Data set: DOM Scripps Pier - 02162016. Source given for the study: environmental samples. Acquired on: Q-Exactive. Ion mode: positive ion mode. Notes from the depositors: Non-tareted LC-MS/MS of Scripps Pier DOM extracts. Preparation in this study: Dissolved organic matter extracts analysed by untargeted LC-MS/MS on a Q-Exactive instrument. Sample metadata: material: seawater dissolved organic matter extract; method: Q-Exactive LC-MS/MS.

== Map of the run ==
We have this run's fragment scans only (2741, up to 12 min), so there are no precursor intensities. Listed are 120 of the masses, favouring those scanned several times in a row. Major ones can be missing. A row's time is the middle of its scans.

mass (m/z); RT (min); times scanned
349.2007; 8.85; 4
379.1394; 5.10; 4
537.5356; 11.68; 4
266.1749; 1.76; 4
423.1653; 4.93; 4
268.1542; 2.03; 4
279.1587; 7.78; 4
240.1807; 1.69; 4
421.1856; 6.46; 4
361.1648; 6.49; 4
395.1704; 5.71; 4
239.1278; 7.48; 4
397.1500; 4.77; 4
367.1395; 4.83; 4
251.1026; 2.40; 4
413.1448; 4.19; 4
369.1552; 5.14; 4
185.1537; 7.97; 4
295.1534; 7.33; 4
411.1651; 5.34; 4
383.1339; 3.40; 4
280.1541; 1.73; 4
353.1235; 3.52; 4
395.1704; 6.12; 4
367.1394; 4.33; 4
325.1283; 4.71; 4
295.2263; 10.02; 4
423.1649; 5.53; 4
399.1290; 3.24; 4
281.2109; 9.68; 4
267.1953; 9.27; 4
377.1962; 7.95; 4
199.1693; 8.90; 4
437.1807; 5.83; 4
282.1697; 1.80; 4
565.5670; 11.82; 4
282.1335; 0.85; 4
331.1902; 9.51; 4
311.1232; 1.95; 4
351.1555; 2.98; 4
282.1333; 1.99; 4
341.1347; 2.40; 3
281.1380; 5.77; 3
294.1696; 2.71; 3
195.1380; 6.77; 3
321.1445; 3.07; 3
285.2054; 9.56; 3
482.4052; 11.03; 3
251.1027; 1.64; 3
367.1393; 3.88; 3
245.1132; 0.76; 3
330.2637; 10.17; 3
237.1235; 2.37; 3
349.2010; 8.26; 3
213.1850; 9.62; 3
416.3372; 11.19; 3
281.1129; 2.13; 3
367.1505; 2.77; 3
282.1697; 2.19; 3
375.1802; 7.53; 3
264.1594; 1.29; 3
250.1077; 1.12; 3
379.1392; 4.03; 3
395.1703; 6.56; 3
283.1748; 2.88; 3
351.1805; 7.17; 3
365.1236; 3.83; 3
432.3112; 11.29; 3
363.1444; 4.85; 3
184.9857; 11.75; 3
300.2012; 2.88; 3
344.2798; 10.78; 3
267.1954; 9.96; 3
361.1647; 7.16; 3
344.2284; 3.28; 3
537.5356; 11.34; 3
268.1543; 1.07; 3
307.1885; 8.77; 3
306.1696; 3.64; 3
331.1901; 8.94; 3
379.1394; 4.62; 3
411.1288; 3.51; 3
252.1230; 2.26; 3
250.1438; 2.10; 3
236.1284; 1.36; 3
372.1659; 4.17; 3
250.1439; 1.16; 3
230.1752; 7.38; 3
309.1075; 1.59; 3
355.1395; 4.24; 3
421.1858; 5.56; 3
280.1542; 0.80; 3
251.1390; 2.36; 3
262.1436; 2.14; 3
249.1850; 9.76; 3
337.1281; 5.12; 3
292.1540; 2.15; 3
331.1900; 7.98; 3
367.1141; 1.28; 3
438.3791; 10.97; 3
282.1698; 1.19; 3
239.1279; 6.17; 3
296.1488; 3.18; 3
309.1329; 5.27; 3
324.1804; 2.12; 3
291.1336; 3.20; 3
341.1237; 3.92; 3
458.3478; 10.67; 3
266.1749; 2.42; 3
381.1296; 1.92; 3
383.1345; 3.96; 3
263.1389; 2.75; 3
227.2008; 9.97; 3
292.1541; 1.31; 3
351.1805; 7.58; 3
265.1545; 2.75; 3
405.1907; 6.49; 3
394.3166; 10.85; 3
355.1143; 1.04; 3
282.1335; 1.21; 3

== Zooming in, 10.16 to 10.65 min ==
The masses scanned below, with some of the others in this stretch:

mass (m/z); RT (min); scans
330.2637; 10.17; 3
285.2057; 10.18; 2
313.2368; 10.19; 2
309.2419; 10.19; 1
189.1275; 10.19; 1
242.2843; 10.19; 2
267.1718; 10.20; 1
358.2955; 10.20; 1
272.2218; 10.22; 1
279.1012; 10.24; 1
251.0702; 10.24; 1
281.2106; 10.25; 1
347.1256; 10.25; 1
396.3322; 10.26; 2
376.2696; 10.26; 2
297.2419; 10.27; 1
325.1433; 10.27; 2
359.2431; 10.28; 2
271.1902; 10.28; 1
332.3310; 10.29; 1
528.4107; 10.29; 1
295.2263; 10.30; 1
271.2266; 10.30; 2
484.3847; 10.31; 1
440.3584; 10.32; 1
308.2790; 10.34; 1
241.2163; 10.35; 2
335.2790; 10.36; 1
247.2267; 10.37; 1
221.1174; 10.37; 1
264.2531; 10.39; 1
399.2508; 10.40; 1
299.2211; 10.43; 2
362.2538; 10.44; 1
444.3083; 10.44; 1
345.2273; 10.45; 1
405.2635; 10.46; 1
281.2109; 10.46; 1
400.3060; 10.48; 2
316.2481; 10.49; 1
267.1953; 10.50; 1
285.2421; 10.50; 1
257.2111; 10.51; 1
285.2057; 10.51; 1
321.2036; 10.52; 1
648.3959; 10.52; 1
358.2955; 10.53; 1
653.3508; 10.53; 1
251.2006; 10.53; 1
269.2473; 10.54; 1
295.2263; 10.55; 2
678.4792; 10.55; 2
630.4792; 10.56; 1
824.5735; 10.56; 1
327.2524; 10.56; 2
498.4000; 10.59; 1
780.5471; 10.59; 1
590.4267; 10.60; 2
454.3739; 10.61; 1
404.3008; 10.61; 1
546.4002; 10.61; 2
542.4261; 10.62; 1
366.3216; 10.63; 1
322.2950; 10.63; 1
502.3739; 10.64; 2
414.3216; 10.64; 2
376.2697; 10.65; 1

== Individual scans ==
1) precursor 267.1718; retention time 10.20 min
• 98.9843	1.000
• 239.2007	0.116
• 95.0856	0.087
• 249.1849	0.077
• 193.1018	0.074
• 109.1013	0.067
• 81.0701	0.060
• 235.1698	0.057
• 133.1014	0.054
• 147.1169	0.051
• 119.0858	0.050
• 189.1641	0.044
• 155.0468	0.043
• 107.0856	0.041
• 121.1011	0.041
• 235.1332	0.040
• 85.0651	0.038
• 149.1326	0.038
Likely Tributyl phosphate, CCCCOP(=O)(OCCCC)OCCCC (C12H27O4P, [M+H]+). Confidence 0.75.
Structure candidates for C12H27O4P [M+H]+, most likely first:
  Tributyl phosphate, CCCCOP(=O)(OCCCC)OCCCC (75%)
  something else (25%)
Peak assignments:
  155.0468: C4H12O4P+
  147.1169: C11H15+
  133.1014: C10H13+
  121.1011: C9H13+
  119.0858: C9H11+
  109.1013: C8H13+
  107.0856: C8H11+
  98.9843: H4O4P+
  95.0856: C7H11+
  81.0701: C6H9+

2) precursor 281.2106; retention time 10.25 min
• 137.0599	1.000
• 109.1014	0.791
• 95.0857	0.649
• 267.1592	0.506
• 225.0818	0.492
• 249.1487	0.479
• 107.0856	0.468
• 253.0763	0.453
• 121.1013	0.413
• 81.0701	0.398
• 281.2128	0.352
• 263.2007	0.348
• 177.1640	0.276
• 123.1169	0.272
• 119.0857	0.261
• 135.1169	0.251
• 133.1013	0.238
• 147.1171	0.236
Ion formula probably C17H29O3+. This ion alone may not settle the call. Confidence 0.51.
Peak assignments:
  281.2128: precursor
  263.2007: C17H27O2+ (loss of H2O)
  177.1640: C13H21+
  147.1171: C11H15+
  137.0599: C8H9O2+
  135.1169: C10H15+
  133.1013: C10H13+
  123.1169: C9H15+
  121.1013: C9H13+
  119.0857: C9H11+
  109.1014: C8H13+
  107.0856: C8H11+
  95.0857: C7H11+
  81.0701: C6H9+

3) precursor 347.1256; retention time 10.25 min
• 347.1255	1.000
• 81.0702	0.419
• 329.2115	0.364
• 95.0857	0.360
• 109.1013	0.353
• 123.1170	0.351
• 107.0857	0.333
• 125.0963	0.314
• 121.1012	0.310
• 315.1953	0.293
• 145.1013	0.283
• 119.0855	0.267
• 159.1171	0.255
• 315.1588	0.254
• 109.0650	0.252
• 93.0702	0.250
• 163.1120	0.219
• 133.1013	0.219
Ion formula probably C17H24KO5+. This scan alone may not settle the call. Confidence 0.73.
Peak assignments:
  347.1255: precursor
  163.1120: C11H15O+
  159.1171: C12H15+
  145.1013: C11H13+
  133.1013: C10H13+
  125.0963: C8H13O+
  123.1170: C9H15+
  121.1012: C9H13+
  119.0855: C9H11+
  109.1013: C8H13+
  109.0650: C7H9O+
  107.0857: C8H11+
  95.0857: C7H11+
  93.0702: C7H9+
  81.0702: C6H9+

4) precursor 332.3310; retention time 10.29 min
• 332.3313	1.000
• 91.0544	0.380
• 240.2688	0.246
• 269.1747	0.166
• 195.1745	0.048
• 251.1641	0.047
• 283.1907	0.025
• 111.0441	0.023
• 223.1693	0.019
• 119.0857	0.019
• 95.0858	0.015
[M]+ of C23H42N; probably Benzyl-dimethyl-tetradecylammonium, CCCCCCCCCCCCCC[N+](C)(C)Cc1ccccc1 or a near isomer. Confidence 0.87.
Structure candidates for C23H42N [M]+, most likely first:
  Benzyl-dimethyl-tetradecylammonium, CCCCCCCCCCCCCC[N+](C)(C)Cc1ccccc1 (18%)
  something else (82%)
Peak assignments:
  332.3313: precursor
  240.2688: C16H34N+ (loss of C7H8)
  119.0857: C9H11+
  95.0858: C7H11+
  91.0544: C7H7+

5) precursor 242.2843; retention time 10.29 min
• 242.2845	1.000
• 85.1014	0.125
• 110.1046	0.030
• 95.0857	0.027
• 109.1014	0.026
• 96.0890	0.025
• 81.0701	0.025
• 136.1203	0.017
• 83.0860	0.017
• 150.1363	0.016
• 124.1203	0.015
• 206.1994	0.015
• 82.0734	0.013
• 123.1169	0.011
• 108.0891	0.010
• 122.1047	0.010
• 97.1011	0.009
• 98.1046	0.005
Ion formula C16H36N+; adduct and structure open.

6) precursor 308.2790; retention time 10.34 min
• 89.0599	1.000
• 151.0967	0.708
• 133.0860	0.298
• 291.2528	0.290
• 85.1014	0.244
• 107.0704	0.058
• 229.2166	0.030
[M+NH4]+ of C16H34O4; a weak lead is 2-[2-(2-decoxyethoxy)ethoxy]ethanol, CCCCCCCCCCOCCOCCOCCO or something close to it. Confidence 0.56. Likely class: Organooxygen compounds.
Peak assignments:
  291.2528: C16H35O4+ (loss of NH3)
  151.0967: C6H15O4+
  107.0704: C4H11O3+
  85.1014: C6H13+

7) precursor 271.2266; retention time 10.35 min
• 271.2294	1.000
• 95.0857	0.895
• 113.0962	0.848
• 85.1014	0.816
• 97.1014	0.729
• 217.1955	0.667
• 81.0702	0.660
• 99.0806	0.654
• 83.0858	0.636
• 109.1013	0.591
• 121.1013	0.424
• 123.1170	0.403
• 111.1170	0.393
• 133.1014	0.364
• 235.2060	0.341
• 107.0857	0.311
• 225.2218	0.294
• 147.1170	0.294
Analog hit: 12-Hydroxy lauric acid | O=C(O)CCCCCCCCCCCO | [M+H]+ | delta +54.0470 | +C4H6. Likely C16H30O3, observed as [M+H]+. The formula is firmer than the structure.
Peak assignments:
  271.2294: precursor
  235.2060: C16H27O+ (loss of 2 H2O)
  217.1955: C16H25+ (loss of 3 H2O)
  147.1170: C11H15+
  133.1014: C10H13+
  123.1170: C9H15+
  121.1013: C9H13+
  113.0962: C7H13O+
  111.1170: C8H15+
  109.1013: C8H13+
  107.0857: C8H11+
  99.0806: C6H11O+
  97.1014: C7H13+
  95.0857: C7H11+
  85.1014: C6H13+
  83.0858: C6H11+
  81.0702: C6H9+

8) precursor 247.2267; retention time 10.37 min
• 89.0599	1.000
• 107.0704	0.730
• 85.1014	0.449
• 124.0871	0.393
[M+H]+ of C14H30O3; a weak lead is 2-(2-decoxyethoxy)ethanol, CCCCCCCCCCOCCOCCO or something close to it. Confidence 0.61. Likely class: Organooxygen compounds.
Peak assignments:
  107.0704: C4H11O3+
  85.1014: C6H13+

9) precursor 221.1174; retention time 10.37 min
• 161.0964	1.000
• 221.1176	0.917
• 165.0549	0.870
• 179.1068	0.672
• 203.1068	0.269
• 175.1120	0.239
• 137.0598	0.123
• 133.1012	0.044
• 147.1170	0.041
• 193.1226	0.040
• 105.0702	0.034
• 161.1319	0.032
Ion formula C13H17O3+; adduct and structure open. Confidence 1.00.
Peak assignments:
  221.1176: precursor
  203.1068: C13H15O2+ (loss of H2O)
  179.1068: C11H15O2+ (loss of C2H2O)
  175.1120: C12H15O+ (loss of CH2O2)
  165.0549: C9H9O3+ (loss of C4H8)
  161.0964: C11H13O+ (loss of C2H4O2)
  147.1170: C11H15+ (loss of C2H2O3)
  137.0598: C8H9O2+ (loss of C5H8O)
  133.1012: C10H13+ (loss of C3H4O3)

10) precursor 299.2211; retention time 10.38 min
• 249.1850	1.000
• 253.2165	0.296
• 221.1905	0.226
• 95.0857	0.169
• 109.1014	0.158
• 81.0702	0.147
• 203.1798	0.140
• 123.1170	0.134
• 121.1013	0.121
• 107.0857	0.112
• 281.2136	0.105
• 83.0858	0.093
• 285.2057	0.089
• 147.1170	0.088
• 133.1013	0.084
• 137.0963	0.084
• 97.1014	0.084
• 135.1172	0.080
A weak lead: FA 16:2;O2 methyl ester, C17H30O4, [M+H]+. Confidence 0.54.
Peak assignments:
  285.2057: C16H29O4+ (loss of CH2)
  253.2165: C16H29O2+ (loss of CH2O2)
  249.1850: C16H25O2+
  221.1905: C15H25O+ (loss of C2H6O3)
  203.1798: C15H23+
  147.1170: C11H15+
  137.0963: C9H13O+
  135.1172: C10H15+
  133.1013: C10H13+
  123.1170: C9H15+
  121.1013: C9H13+
  109.1014: C8H13+
  107.0857: C8H11+
  97.1014: C7H13+
  95.0857: C7H11+
  83.0858: C6H11+
  81.0702: C6H9+

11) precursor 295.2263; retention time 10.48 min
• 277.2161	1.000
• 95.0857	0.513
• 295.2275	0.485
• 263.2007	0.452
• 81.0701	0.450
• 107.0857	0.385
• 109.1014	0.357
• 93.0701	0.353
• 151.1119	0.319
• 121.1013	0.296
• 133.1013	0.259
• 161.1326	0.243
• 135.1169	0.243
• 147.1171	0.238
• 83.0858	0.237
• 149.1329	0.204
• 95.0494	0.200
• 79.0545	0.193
Ion formula C18H31O3+; adduct and structure open. Confidence 1.00.
Peak assignments:
  295.2275: precursor
  277.2161: C18H29O2+ (loss of H2O)
  263.2007: C17H27O2+ (loss of CH4O)
  161.1326: C12H17+
  151.1119: C10H15O+
  149.1329: C11H17+
  147.1171: C11H15+
  135.1169: C10H15+
  133.1013: C10H13+
  121.1013: C9H13+
  109.1014: C8H13+
  107.0857: C8H11+
  95.0857: C7H11+
  95.0494: C6H7O+
  93.0701: C7H9+
  83.0858: C6H11+
  81.0701: C6H9+
  79.0545: C6H7+

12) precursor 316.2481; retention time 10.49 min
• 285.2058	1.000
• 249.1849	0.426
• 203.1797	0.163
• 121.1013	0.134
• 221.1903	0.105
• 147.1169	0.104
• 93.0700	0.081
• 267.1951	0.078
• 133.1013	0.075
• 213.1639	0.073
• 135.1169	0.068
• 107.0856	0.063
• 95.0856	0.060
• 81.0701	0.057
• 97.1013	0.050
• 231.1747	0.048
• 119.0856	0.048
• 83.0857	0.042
Elutes with scan 10, and together they fit one molecule, C17H30O4, as [M+H]+ there and [M+NH4]+ here. That would make the ion C17H34NO4+.
Peak assignments:
  285.2058: C16H29O4+ (loss of CH5N)
  267.1951: C16H27O3+
  249.1849: C16H25O2+
  231.1747: C16H23O+
  221.1903: C15H25O+
  213.1639: C16H21+
  203.1797: C15H23+
  147.1169: C11H15+
  135.1169: C10H15+
  133.1013: C10H13+
  121.1013: C9H13+
  119.0856: C9H11+
  107.0856: C8H11+
  97.1013: C7H13+
  95.0856: C7H11+
  93.0700: C7H9+
  83.0857: C6H11+
  81.0701: C6H9+

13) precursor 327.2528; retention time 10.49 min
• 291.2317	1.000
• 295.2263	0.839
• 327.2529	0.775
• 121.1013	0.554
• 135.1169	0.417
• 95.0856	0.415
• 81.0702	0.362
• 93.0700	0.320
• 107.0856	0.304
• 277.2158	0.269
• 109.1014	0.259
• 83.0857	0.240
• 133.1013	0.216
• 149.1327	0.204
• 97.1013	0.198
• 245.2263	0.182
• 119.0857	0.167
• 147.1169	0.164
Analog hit: FA 18:2;O3 | [M+H-H2O]+ | delta +16.0313 | +CH4. Ion formula C19H35O4+. The formula is firmer than the structure.
Peak assignments:
  327.2529: precursor
  291.2317: C19H31O2+ (loss of 2 H2O)
  245.2263: C18H29+
  149.1327: C11H17+
  147.1169: C11H15+
  135.1169: C10H15+
  133.1013: C10H13+
  121.1013: C9H13+
  119.0857: C9H11+
  109.1014: C8H13+
  107.0856: C8H11+
  97.1013: C7H13+
  95.0856: C7H11+
  93.0700: C7H9+
  83.0857: C6H11+
  81.0702: C6H9+

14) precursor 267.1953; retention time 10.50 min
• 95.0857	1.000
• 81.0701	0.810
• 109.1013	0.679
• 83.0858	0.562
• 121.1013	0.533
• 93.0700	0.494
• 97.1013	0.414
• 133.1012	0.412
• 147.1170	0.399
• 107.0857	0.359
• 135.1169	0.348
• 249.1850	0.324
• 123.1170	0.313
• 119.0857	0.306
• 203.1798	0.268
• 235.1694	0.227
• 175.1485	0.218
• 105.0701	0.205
Ion formula C16H27O3+; adduct and structure open. May be an in-source fragment. Confidence 0.99.
Peak assignments:
  249.1850: C16H25O2+ (loss of H2O)
  235.1694: C15H23O2+ (loss of CH4O)
  203.1798: C15H23+ (loss of CH2O2 + H2O)
  175.1485: C13H19+ (loss of C3H8O3)
  147.1170: C11H15+
  135.1169: C10H15+
  133.1012: C10H13+
  123.1170: C9H15+
  121.1013: C9H13+
  119.0857: C9H11+
  109.1013: C8H13+
  107.0857: C8H11+
  105.0701: C8H9+
  97.1013: C7H13+
  95.0857: C7H11+
  93.0700: C7H9+
  83.0858: C6H11+
  81.0701: C6H9+

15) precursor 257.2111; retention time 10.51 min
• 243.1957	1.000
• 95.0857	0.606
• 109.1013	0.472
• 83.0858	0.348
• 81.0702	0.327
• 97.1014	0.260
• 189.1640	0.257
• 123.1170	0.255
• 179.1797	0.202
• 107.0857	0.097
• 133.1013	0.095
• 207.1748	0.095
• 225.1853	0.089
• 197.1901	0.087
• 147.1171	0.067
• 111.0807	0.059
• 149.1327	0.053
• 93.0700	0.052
Ion formula C15H29O3+; adduct and structure open. Confidence 1.00.
Peak assignments:
  243.1957: C14H27O3+ (loss of CH2)
  225.1853: C14H25O2+ (loss of CH4O)
  207.1748: C14H23O+
  197.1901: C13H25O+ (loss of C2H4O2)
  189.1640: C14H21+
  179.1797: C13H23+ (loss of C2H6O3)
  133.1013: C10H13+
  123.1170: C9H15+
  111.0807: C7H11O+
  109.1013: C8H13+
  107.0857: C8H11+
  97.1014: C7H13+
  95.0857: C7H11+
  93.0700: C7H9+
  83.0858: C6H11+
  81.0702: C6H9+

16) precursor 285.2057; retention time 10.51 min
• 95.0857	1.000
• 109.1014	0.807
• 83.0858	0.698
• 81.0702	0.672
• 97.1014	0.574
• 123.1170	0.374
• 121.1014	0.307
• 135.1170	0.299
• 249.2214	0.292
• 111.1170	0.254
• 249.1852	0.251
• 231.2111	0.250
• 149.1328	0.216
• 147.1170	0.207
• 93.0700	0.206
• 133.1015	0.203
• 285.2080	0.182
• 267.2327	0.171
Ion formula C16H29O4+; adduct and structure open. Confidence 1.00.
Peak assignments:
  285.2080: precursor
  249.1852: C16H25O2+ (loss of 2 H2O)
  149.1328: C11H17+
  147.1170: C11H15+
  135.1170: C10H15+
  133.1015: C10H13+
  123.1170: C9H15+
  121.1014: C9H13+
  111.1170: C8H15+
  109.1014: C8H13+
  97.1014: C7H13+
  95.0857: C7H11+
  93.0700: C7H9+
  83.0858: C6H11+
  81.0702: C6H9+

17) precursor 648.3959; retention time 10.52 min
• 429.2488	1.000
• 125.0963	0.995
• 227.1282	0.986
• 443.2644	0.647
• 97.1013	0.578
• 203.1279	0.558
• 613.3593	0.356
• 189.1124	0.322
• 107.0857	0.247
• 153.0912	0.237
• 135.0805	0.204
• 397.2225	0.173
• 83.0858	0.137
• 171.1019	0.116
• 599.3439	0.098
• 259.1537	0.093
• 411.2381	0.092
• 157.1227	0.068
C32H58NO12+; most likely C32H54O12 as [M+NH4]+. No structure assigned. Confidence 0.98.
Peak assignments:
  613.3593: C32H53O11+ (loss of H2O + NH3)
  599.3439: C31H51O11+
  443.2644: C23H39O8+
  429.2488: C22H37O8+
  411.2381: C22H35O7+
  397.2225: C21H33O7+
  259.1537: C13H23O5+
  227.1282: C12H19O4+
  203.1279: C10H19O4+
  189.1124: C9H17O4+
  171.1019: C9H15O3+
  157.1227: C9H17O2+
  153.0912: C9H13O2+
  135.0805: C9H11O+
  125.0963: C8H13O+
  107.0857: C8H11+
  97.1013: C7H13+
  83.0858: C6H11+

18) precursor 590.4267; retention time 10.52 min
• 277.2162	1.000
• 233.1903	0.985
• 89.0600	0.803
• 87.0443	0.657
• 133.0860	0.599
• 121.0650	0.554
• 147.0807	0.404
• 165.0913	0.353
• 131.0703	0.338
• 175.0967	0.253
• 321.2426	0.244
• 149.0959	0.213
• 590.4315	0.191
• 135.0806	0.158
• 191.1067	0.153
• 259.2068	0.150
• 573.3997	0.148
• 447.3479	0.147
C31H60NO9+; most likely C31H56O9 as [M+NH4]+. No structure assigned. Confidence 0.99.
Peak assignments:
  590.4315: precursor
  573.3997: C31H57O9+ (loss of NH3)
  447.3479: C28H47O4+
  321.2426: C20H33O3+
  277.2162: C18H29O2+
  259.2068: C18H27O+
  233.1903: C16H25O+
  191.1067: C12H15O2+
  175.0967: C8H15O4+
  165.0913: C10H13O2+
  149.0959: C10H13O+
  147.0807: C10H11O+
  135.0806: C9H11O+
  131.0703: C6H11O3+
  121.0650: C8H9O+
  87.0443: C4H7O2+

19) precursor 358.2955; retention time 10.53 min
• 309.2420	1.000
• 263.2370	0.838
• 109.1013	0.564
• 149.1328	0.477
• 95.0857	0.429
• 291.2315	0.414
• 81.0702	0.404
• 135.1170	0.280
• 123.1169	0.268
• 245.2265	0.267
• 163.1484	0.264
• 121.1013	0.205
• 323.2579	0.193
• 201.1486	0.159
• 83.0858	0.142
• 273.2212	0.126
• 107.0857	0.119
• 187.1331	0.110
Ion formula C20H40NO4+; adduct and structure open. Confidence 1.00.
Peak assignments:
  323.2579: C20H35O3+ (loss of H2O + NH3)
  309.2420: C19H33O3+
  291.2315: C19H31O2+
  273.2212: C19H29O+
  263.2370: C18H31O+
  245.2265: C18H29+
  201.1486: C11H21O3+
  187.1331: C10H19O3+
  163.1484: C12H19+
  149.1328: C11H17+
  135.1170: C10H15+
  123.1169: C9H15+
  121.1013: C9H13+
  109.1013: C8H13+
  107.0857: C8H11+
  95.0857: C7H11+
  83.0858: C6H11+
  81.0702: C6H9+

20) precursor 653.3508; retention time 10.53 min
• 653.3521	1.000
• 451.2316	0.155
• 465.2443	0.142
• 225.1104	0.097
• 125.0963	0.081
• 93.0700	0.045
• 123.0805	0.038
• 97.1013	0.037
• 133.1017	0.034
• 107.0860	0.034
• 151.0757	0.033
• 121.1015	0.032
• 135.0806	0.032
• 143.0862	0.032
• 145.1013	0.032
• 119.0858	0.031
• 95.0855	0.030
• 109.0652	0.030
Appears at about the same time as scan 17, and together they fit one molecule, C32H54O12, as [M+NH4]+ there and [M+Na]+ here. So this ion is probably C32H54NaO12+.
Peak assignments:
  653.3521: precursor
  225.1104: C10H18NaO4+
  151.0757: C9H11O2+
  145.1013: C11H13+
  143.0862: C11H11+
  135.0806: C9H11O+
  133.1017: C10H13+
  125.0963: C8H13O+
  123.0805: C8H11O+
  121.1015: C9H13+
  119.0858: C9H11+
  109.0652: C7H9O+
  107.0860: C8H11+
  97.1013: C7H13+
  95.0855: C7H11+
  93.0700: C7H9+

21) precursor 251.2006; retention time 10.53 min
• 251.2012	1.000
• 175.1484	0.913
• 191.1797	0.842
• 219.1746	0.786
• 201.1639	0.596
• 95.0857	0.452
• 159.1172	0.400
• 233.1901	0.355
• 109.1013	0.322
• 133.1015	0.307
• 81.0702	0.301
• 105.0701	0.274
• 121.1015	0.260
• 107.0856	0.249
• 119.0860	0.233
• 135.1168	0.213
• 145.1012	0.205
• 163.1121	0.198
Ion formula C16H27O2+; adduct and structure open. Confidence 1.00.
Peak assignments:
  251.2012: precursor
  233.1901: C16H25O+ (loss of H2O)
  219.1746: C15H23O+ (loss of CH4O)
  201.1639: C15H21+
  191.1797: C14H23+ (loss of C2H4O2)
  175.1484: C13H19+ (loss of C3H8O2)
  163.1121: C11H15O+ (loss of C5H12O)
  135.1168: C10H15+
  133.1015: C10H13+
  121.1015: C9H13+
  119.0860: C9H11+
  109.1013: C8H13+
  107.0856: C8H11+
  105.0701: C8H9+
  95.0857: C7H11+
  81.0702: C6H9+

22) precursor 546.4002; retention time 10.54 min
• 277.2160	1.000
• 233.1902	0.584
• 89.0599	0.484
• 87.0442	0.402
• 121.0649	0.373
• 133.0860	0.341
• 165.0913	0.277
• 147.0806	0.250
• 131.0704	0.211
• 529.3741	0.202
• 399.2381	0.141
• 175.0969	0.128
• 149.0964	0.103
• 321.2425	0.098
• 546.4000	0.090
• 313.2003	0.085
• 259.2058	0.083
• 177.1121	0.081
C29H56NO8+; most likely C29H52O8 as [M+NH4]+. No structure assigned. Confidence 0.99.
Peak assignments:
  546.4000: precursor
  529.3741: C29H53O8+ (loss of NH3)
  313.2003: C17H29O5+
  277.2160: C18H29O2+
  259.2058: C18H27O+
  233.1902: C16H25O+
  175.0969: C8H15O4+
  165.0913: C10H13O2+
  149.0964: C10H13O+
  147.0806: C10H11O+
  131.0704: C6H11O3+
  121.0649: C8H9O+
  87.0442: C4H7O2+

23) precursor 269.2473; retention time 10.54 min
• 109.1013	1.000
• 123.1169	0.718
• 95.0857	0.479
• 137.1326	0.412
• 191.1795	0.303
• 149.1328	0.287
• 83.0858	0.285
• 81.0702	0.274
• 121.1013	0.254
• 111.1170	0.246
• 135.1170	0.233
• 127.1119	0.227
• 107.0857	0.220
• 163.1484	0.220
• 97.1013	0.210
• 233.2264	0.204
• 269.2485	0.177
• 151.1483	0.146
C17H33O2+; most likely C17H32O2 as [M+H]+. No structure assigned. Confidence 0.83.
Peak assignments:
  269.2485: precursor
  233.2264: C17H29+ (loss of 2 H2O)
  191.1795: C14H23+
  151.1483: C11H19+
  137.1326: C10H17+
  135.1170: C10H15+
  127.1119: C8H15O+
  123.1169: C9H15+
  121.1013: C9H13+
  111.1170: C8H15+
  109.1013: C8H13+
  107.0857: C8H11+
  97.1013: C7H13+
  95.0857: C7H11+
  83.0858: C6H11+
  81.0702: C6H9+

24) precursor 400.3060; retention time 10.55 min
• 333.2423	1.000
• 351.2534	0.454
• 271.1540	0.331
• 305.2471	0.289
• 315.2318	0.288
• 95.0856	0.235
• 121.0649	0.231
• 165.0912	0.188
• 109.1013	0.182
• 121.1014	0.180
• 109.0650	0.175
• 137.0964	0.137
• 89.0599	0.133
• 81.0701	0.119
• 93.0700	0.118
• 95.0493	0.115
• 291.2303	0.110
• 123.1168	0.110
C22H42NO5+; most likely C22H38O5 as [M+NH4]+. No structure assigned. Confidence 0.99.
Structure candidates for C22H38O5 [M+NH4]+, most likely first:
  COC(=O)C1C(CCCCCCCCCCCCCC(C)=O)OC(=O)C1C (7%)
  methyl 9,12,15-triformyloctadecanoate, CCCC(C=O)CCC(C=O)CCC(C=O)CCCCCCCC(=O)OC (6%)
  something else (87%)
Peak assignments:
  351.2534: C21H35O4+
  333.2423: C21H33O3+
  315.2318: C21H31O2+
  305.2471: C20H33O2+
  271.1540: C14H23O5+
  165.0912: C10H13O2+
  137.0964: C9H13O+
  123.1168: C9H15+
  121.1014: C9H13+
  121.0649: C8H9O+
  109.1013: C8H13+
  109.0650: C7H9O+
  95.0856: C7H11+
  95.0493: C6H7O+
  93.0700: C7H9+
  81.0701: C6H9+

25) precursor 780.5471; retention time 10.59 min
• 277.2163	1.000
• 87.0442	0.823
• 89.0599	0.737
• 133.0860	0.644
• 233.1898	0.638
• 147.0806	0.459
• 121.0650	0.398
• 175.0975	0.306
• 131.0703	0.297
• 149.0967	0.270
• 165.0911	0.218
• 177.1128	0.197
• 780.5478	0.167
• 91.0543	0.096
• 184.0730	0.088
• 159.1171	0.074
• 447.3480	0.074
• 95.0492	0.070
C40H78NO13+; most likely C40H74O13 as [M+NH4]+. No structure assigned. Confidence 0.90.
Peak assignments:
  780.5478: precursor
  277.2163: C18H29O2+
  233.1898: C16H25O+
  177.1128: C8H17O4+
  175.0975: C8H15O4+
  165.0911: C10H13O2+
  159.1171: C12H15+
  149.0967: C10H13O+
  147.0806: C10H11O+
  133.0860: C6H13O3+
  131.0703: C6H11O3+
  121.0650: C8H9O+
  95.0492: C6H7O+
  91.0543: C7H7+
  89.0599: C4H9O2+
  87.0442: C4H7O2+

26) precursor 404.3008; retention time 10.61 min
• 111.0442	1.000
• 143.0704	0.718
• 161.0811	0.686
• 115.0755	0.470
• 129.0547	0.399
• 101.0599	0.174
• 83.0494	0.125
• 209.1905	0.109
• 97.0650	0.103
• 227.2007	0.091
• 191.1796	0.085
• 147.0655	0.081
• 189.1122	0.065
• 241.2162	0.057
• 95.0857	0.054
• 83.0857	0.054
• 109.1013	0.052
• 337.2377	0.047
C21H42NO6+; most likely C21H38O6 as [M+NH4]+. No structure assigned. Confidence 0.99.
Peak assignments:
  337.2377: C20H33O4+
  241.2162: C15H29O2+
  227.2007: C14H27O2+
  209.1905: C14H25O+
  191.1796: C14H23+
  189.1122: C9H17O4+
  161.0811: C7H13O4+
  147.0655: C6H11O4+
  143.0704: C7H11O3+
  129.0547: C6H9O3+
  115.0755: C6H11O2+
  111.0442: C6H7O2+
  109.1013: C8H13+
  101.0599: C5H9O2+
  97.0650: C6H9O+
  95.0857: C7H11+
  83.0857: C6H11+
  83.0494: C5H7O+

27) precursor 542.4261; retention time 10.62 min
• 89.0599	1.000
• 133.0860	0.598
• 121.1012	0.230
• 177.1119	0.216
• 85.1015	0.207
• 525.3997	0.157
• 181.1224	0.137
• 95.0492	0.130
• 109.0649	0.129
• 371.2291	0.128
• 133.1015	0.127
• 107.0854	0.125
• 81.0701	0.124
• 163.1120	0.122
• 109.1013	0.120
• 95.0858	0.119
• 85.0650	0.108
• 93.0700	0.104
C27H60NO9+; most likely C27H56O9 as [M+NH4]+. No structure assigned. Confidence 0.91. Likely class: Organooxygen compounds.
Structure candidates for C27H56O9 [M+NH4]+, most likely first:
  CCCCCCCCCCCOCCOCCOCCOCCOCCOCCOCCOCCO (52%)
  something else (48%)
Peak assignments:
  525.3997: C27H57O9+ (loss of NH3)
  371.2291: C16H35O9+
  181.1224: C11H17O2+
  177.1119: C8H17O4+
  163.1120: C11H15O+
  133.1015: C10H13+
  133.0860: C6H13O3+
  121.1012: C9H13+
  109.1013: C8H13+
  109.0649: C7H9O+
  107.0854: C8H11+
  95.0858: C7H11+
  95.0492: C6H7O+
  93.0700: C7H9+
  89.0599: C4H9O2+
  85.1015: C6H13+
  85.0650: C5H9O+
  81.0701: C6H9+

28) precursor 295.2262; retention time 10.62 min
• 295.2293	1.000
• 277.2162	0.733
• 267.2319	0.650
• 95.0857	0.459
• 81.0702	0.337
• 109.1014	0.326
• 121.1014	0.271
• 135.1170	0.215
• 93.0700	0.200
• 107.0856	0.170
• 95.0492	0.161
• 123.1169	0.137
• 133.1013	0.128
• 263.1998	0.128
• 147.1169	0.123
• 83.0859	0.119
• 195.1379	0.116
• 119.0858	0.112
Level 3: C18H30O3 | [M+H]+ | FA 18:3;O or isomer. Class: fatty acid.
Peak assignments:
  295.2293: precursor
  277.2162: C18H29O2+ (loss of H2O)
  147.1169: C11H15+
  135.1170: C10H15+
  133.1013: C10H13+
  123.1169: C9H15+
  121.1014: C9H13+
  119.0858: C9H11+
  109.1014: C8H13+
  107.0856: C8H11+
  95.0857: C7H11+
  95.0492: C6H7O+
  93.0700: C7H9+
  83.0859: C6H11+
  81.0702: C6H9+

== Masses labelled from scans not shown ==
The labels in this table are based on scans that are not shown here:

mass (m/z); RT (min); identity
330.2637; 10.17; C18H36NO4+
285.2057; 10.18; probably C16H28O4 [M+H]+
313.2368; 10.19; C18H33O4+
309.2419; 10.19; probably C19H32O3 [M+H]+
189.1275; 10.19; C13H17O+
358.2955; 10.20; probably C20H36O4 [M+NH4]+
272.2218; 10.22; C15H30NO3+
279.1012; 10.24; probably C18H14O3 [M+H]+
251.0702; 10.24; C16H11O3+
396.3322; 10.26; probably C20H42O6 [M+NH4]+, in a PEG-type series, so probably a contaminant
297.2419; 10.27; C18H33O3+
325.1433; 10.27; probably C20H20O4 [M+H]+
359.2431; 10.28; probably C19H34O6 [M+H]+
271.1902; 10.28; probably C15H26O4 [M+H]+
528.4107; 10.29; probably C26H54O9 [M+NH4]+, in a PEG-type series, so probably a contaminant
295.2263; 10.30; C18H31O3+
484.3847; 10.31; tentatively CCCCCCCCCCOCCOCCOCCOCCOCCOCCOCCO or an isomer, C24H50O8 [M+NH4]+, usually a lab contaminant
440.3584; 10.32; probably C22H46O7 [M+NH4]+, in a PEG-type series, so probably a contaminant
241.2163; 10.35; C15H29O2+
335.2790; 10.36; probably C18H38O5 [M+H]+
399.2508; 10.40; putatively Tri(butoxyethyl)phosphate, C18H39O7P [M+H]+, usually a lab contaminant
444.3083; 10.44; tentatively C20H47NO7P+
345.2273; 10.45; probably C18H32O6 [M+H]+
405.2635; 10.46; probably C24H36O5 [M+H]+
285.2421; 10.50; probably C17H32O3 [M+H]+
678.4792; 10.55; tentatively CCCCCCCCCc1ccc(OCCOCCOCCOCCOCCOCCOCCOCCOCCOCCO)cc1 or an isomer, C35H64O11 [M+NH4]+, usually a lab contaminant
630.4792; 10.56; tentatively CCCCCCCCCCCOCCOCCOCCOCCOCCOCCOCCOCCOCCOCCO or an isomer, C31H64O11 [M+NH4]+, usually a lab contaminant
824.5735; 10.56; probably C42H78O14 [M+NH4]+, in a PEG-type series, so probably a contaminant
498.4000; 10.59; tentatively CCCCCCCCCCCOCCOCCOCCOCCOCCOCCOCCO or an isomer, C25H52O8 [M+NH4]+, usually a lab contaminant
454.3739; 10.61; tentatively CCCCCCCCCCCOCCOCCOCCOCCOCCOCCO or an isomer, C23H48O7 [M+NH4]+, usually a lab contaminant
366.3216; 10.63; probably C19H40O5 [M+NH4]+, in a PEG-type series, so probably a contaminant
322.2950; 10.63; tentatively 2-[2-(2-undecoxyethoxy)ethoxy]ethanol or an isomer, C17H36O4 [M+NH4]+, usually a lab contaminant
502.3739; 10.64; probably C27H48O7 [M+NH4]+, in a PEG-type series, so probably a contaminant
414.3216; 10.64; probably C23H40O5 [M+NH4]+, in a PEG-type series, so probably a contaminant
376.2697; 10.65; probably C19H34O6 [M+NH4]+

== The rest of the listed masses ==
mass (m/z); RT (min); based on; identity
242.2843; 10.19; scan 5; probably C16H36N+
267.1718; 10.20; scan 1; likely Tributyl phosphate, C12H27O4P [M+H]+, usually a lab contaminant
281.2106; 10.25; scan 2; tentatively C17H29O3+
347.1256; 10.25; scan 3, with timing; tentatively C17H24KO5+, though it may just be [M+Na]+ of the molecule that gives 325.1433 (C20H20O4)
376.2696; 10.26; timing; probably [M+NH4]+ of the molecule that gives 359.2431 (C19H34O6)
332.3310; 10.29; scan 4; likely Benzyl-dimethyl-tetradecylammonium or an isomer, C23H42N [M]+, usually a lab contaminant
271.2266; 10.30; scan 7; probably C16H30O3 [M+H]+
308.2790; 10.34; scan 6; tentatively 2-[2-(2-decoxyethoxy)ethoxy]ethanol or an isomer, C16H34O4 [M+NH4]+, usually a lab contaminant
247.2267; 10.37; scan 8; tentatively 2-(2-decoxyethoxy)ethanol or an isomer, C14H30O3 [M+H]+, usually a lab contaminant
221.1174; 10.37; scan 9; C13H17O3+
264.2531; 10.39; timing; probably [M+NH4]+ of the molecule that gives 247.2267 (tentatively 2-(2-decoxyethoxy)ethanol or an isomer), usually a lab contaminant
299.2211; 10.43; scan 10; tentatively FA 16:2;O2 methyl ester, C17H30O4 [M+H]+
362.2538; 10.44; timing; probably [M+NH4]+ of the molecule that gives 345.2273 (C18H32O6)
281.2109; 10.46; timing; probably [M+H-H2O]+ of the molecule that gives 299.2211 (tentatively FA 16:2;O2 methyl ester)
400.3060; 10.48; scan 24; probably C22H38O5 [M+NH4]+, in a PEG-type series, so probably a contaminant
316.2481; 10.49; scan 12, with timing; probably [M+NH4]+ of the molecule that gives 299.2211 (tentatively FA 16:2;O2 methyl ester)
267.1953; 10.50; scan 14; C16H27O3+
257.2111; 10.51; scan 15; C15H29O3+
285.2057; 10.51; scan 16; C16H29O4+
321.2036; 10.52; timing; probably [M+Na]+ of the molecule that gives 299.2211 (tentatively FA 16:2;O2 methyl ester)
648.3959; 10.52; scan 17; probably C32H54O12 [M+NH4]+
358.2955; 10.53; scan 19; C20H40NO4+
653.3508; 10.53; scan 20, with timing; probably [M+Na]+ of the molecule that gives 648.3959 (C32H54O12)
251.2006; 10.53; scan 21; C16H27O2+
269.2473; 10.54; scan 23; probably C17H32O2 [M+H]+
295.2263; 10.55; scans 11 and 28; tentatively FA 18:3;O or an isomer, C18H30O3 [M+H]+
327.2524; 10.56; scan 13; C19H35O4+
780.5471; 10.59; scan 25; probably C40H74O13 [M+NH4]+, in a PEG-type series, so probably a contaminant
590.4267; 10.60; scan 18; probably C31H56O9 [M+NH4]+, in a PEG-type series, so probably a contaminant
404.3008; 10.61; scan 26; probably C21H38O6 [M+NH4]+
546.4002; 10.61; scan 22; probably C29H52O8 [M+NH4]+, in a PEG-type series, so probably a contaminant
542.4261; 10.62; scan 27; probably C27H56O9 [M+NH4]+, in a PEG-type series, so probably a contaminant

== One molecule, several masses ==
- At 10.28 min, 2 masses probably come from one molecule, C19H34O6: 359.2431 [M+H]+ and 376.2696 [M+NH4]+.
- At 10.37 min, 2 masses probably come from one molecule, tentatively 2-(2-decoxyethoxy)ethanol or an isomer (C14H30O3), usually a lab contaminant: 247.2267 [M+H]+ and 264.2531 [M+NH4]+.
- At 10.43 min, 4 masses probably come from one molecule, tentatively FA 16:2;O2 methyl ester (C17H30O4): 299.2211 [M+H]+, 321.2036 [M+Na]+, 316.2481 [M+NH4]+ and 281.2109 [M+H-H2O]+.
- At 10.45 min, 2 masses probably come from one molecule, C18H32O6: 345.2273 [M+H]+ and 362.2538 [M+NH4]+.
- At 10.52 min, 2 masses probably come from one molecule, C32H54O12: 648.3959 [M+NH4]+ and 653.3508 [M+Na]+.